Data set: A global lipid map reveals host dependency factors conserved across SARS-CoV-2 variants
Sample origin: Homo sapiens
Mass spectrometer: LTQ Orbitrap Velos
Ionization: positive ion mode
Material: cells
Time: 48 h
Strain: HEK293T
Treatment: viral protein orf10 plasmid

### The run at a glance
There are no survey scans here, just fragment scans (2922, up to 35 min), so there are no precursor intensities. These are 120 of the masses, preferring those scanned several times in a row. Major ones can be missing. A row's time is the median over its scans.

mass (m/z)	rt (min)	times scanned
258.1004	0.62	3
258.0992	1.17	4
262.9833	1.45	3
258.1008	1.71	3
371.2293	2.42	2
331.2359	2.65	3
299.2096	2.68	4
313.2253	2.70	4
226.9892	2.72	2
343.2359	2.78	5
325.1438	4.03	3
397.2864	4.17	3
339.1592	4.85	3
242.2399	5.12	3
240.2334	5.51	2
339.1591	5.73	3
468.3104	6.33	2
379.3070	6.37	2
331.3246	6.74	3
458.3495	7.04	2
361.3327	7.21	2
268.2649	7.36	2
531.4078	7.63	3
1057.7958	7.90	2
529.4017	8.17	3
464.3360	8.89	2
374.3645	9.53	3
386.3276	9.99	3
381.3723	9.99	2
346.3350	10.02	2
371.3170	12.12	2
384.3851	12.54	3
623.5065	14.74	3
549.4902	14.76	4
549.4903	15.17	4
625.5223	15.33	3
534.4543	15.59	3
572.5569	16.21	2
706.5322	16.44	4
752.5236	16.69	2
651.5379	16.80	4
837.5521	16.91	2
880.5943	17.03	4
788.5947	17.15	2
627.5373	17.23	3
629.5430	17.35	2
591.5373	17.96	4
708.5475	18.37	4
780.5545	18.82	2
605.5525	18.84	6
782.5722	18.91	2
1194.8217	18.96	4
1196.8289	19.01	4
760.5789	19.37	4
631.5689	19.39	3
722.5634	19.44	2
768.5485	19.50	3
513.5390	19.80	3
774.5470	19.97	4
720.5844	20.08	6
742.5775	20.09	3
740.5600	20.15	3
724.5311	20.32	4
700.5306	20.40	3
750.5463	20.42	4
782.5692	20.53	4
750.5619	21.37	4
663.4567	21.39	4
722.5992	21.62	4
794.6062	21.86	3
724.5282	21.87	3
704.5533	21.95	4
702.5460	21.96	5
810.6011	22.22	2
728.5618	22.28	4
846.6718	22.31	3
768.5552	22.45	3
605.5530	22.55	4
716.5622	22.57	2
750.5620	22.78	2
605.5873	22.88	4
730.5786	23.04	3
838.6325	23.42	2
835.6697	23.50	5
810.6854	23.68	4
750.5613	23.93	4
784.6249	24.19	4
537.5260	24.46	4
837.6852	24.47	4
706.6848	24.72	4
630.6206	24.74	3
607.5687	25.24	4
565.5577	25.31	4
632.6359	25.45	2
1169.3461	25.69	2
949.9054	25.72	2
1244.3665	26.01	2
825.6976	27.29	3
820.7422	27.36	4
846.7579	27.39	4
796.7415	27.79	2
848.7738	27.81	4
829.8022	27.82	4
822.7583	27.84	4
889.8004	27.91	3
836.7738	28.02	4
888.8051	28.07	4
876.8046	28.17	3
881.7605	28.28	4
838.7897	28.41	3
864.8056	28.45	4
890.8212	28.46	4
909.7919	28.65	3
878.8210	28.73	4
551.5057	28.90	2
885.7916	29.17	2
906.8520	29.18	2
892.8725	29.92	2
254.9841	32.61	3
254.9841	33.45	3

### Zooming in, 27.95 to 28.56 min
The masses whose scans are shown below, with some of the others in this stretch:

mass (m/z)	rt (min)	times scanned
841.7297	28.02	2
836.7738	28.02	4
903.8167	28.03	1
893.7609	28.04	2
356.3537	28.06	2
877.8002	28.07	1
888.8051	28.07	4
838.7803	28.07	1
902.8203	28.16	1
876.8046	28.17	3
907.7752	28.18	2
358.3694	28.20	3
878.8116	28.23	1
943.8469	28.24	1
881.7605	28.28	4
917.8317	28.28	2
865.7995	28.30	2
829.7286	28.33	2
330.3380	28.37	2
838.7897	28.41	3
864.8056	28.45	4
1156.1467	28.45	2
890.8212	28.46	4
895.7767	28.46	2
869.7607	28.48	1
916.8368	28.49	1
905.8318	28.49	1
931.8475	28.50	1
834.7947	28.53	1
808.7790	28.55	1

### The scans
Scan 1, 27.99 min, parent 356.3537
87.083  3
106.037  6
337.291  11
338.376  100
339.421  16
Composition C22H46NO2+; not identified further. Much of the strong signal is not assigned to this ion.

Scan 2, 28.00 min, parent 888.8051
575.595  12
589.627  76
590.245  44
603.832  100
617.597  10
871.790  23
Tentative composition C56H106NO6+. Much of the strong signal is not assigned to this ion.

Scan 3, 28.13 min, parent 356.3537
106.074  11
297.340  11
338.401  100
Composition C22H46NO2+; not identified further. Much of the strong signal is not assigned to this ion.

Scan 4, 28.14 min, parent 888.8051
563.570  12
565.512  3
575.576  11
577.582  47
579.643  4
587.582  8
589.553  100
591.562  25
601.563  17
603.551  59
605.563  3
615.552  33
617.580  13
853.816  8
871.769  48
Tentative composition C56H106NO6+.

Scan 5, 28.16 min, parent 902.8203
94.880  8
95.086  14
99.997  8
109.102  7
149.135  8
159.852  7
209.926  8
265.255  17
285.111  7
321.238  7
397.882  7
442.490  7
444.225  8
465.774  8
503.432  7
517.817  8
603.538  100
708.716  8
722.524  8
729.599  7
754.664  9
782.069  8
Level 3: TG 54:3 | C57H104O6 | [M+NH4]+. Only the total of carbons and double bonds is known.
Peak assignments: m/z 603.538 C39H71O4+; m/z 503.432 C29H59O6+; m/z 265.255 C18H33O+; m/z 109.102 C8H13+; m/z 95.086 C7H11+

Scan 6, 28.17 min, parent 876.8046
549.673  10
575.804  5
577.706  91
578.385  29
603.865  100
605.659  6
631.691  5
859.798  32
Tentative composition C55H106NO6+. This scan alone may not settle the call.

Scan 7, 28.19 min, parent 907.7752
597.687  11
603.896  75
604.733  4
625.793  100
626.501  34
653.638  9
Appears at about the same time as scan 5, and the two masses fit one molecule, C57H104O6, as [M+NH4]+ there and [M+Na]+ here. The ion is then C57H104NaO6+.

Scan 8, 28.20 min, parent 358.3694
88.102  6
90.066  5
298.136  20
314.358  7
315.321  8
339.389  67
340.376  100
Tentative composition C22H48NO2+.

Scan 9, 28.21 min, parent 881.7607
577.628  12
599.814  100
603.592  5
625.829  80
Composition C55H102NaO6+; not identified further. This scan alone may not settle the call. Much of the strong signal is not assigned to this ion.

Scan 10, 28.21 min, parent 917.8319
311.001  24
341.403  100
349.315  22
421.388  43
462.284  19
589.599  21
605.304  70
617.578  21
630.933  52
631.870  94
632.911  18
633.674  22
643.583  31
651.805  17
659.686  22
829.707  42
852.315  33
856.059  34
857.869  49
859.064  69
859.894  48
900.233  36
Tentative composition C57H109N2O6+. This ion alone may not settle the call.

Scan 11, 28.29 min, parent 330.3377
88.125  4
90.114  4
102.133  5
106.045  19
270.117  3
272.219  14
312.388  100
Tentative composition C20H44NO2+. Much of the strong signal is not assigned to this ion.

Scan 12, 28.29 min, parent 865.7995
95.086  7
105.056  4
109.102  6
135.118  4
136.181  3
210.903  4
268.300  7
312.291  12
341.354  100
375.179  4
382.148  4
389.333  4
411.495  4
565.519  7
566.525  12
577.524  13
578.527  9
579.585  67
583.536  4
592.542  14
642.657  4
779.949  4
Tentative composition C53H105N2O6+. This scan alone may not settle the call.
Peak assignments: m/z 642.657 C44H84NO+; m/z 579.585 C37H75N2O2+; m/z 341.354 C21H45N2O+; m/z 312.291 C19H38NO2+; m/z 109.102 C8H13+; m/z 95.086 C7H11+

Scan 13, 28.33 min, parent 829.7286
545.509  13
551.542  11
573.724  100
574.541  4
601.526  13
Composition C51H98NaO6+; not identified further. This scan alone may not settle the call.

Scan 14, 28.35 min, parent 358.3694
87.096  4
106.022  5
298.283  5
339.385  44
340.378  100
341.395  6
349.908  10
Tentative composition C22H48NO2+.

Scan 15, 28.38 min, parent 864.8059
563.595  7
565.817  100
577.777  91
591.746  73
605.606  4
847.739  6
Composition C54H106NO6+; not identified further. This scan alone may not settle the call.

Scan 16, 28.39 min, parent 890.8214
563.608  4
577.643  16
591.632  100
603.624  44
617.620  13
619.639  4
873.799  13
Composition C56H108NO6+; not identified further. Likely class: Glycerolipids. This scan alone may not settle the call.

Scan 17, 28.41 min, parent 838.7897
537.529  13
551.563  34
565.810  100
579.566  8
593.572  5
Tentative composition C52H104NO6+. Much of the strong signal is not assigned to this ion.

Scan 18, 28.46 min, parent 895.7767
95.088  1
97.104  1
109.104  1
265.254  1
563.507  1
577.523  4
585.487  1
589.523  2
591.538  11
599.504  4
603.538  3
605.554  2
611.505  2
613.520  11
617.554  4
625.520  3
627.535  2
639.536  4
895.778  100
C56H104NaO6+; most likely C56H104O6 as [M+Na]+. No structure assigned.
Peak assignments: m/z 895.778 C56H104NaO6+ (precursor); m/z 639.536 C40H72NaO4+; m/z 627.535 C39H72NaO4+; m/z 625.520 C39H70NaO4+; m/z 617.554 C40H73O4+; m/z 611.505 C38H68NaO4+; m/z 605.554 C39H73O4+; m/z 603.538 C39H71O4+; m/z 591.538 C38H71O4+; m/z 589.523 C38H69O4+; m/z 585.487 C36H66NaO4+; m/z 577.523 C37H69O4+; m/z 563.507 C36H67O4+; m/z 265.254 C18H33O+

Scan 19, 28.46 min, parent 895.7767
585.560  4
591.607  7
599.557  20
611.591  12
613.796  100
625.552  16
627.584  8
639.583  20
Composition C56H104NaO6+; not identified further. This scan alone may not settle the call.

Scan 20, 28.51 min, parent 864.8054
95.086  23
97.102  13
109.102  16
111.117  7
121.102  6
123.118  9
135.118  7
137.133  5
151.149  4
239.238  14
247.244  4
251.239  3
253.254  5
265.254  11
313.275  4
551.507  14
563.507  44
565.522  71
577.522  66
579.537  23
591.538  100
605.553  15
Lipid: TG 51:1 (C54H102O6, [M+NH4]+).
Peak assignments: m/z 605.553 C39H73O4+; m/z 591.538 C38H71O4+; m/z 579.537 C37H71O4+; m/z 577.522 C37H69O4+; m/z 565.522 C36H69O4+; m/z 563.507 C36H67O4+; m/z 551.507 C35H67O4+; m/z 265.254 C18H33O+; m/z 253.254 C17H33O+; m/z 239.238 C16H31O+; m/z 137.133 C10H17+; m/z 135.118 C10H15+; m/z 123.118 C9H15+; m/z 121.102 C9H13+; m/z 111.117 C8H15+; m/z 109.102 C8H13+; m/z 97.102 C7H13+; m/z 95.086 C7H11+

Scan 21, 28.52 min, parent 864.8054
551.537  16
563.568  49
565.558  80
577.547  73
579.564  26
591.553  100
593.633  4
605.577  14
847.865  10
Composition C54H106NO6+; not identified further. This scan alone may not settle the call.
Peak assignments: m/z 565.558 C37H73O3+

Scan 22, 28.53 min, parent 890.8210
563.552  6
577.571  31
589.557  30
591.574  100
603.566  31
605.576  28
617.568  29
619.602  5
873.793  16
Comes out with scan 18, and together they fit one molecule, C56H104O6, as [M+Na]+ there and [M+NH4]+ here. That would make the ion C56H108NO6+.
Peak assignments: m/z 873.793 C56H105O6+; m/z 591.574 C39H75O3+; m/z 589.557 C39H73O3+

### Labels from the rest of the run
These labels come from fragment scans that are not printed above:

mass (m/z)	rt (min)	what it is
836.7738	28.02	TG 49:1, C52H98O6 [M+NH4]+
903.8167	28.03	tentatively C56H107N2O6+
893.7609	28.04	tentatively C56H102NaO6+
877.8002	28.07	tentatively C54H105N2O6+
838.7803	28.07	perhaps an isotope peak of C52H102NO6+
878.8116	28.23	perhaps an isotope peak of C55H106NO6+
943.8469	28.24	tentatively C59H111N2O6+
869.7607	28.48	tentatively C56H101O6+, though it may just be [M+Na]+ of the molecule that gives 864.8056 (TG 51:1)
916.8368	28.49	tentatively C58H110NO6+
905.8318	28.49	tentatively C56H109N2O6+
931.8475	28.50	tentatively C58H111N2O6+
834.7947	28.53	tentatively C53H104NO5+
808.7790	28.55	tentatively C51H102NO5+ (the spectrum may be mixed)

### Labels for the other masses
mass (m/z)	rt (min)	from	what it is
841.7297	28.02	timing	probably [M+Na]+ of the molecule that gives 836.7738 (TG 49:1)
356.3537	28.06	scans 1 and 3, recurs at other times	probably C22H46NO2+ (the spectrum may be mixed) (perhaps background, or a peak's tail)
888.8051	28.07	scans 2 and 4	tentatively C56H106NO6+ (the spectrum may be mixed)
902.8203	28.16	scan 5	TG 54:3, C57H104O6 [M+NH4]+
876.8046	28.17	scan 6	tentatively C55H106NO6+
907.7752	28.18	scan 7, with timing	probably [M+Na]+ of the molecule that gives 902.8203 (TG 54:3)
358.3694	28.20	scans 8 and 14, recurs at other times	tentatively C22H48NO2+ (perhaps background, or a peak's tail)
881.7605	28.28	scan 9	probably C55H102NaO6+ (the spectrum may be mixed)
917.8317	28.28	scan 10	tentatively C57H109N2O6+
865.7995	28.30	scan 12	tentatively C53H105N2O6+
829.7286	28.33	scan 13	probably C51H98NaO6+
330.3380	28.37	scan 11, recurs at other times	tentatively C20H44NO2+ (the spectrum may be mixed) (perhaps background, or a peak's tail)
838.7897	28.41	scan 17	tentatively C52H104NO6+ (the spectrum may be mixed)
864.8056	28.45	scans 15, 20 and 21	TG 51:1, C54H102O6 [M+NH4]+
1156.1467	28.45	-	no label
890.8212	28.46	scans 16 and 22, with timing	probably [M+NH4]+ of the molecule that gives 895.7767 (C56H104O6)
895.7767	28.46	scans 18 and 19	probably C56H104O6 [M+Na]+

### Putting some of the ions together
- At 28.02 min, 2 masses probably come from one molecule, TG 49:1 (C52H98O6): 836.7738 [M+NH4]+ and 841.7297 [M+Na]+.
- At 28.16 min, 2 masses probably come from one molecule, TG 54:3 (C57H104O6): 902.8203 [M+NH4]+ and 907.7752 [M+Na]+.
- At 28.46 min, 2 masses probably come from one molecule, C56H104O6: 895.7767 [M+Na]+ and 890.8212 [M+NH4]+.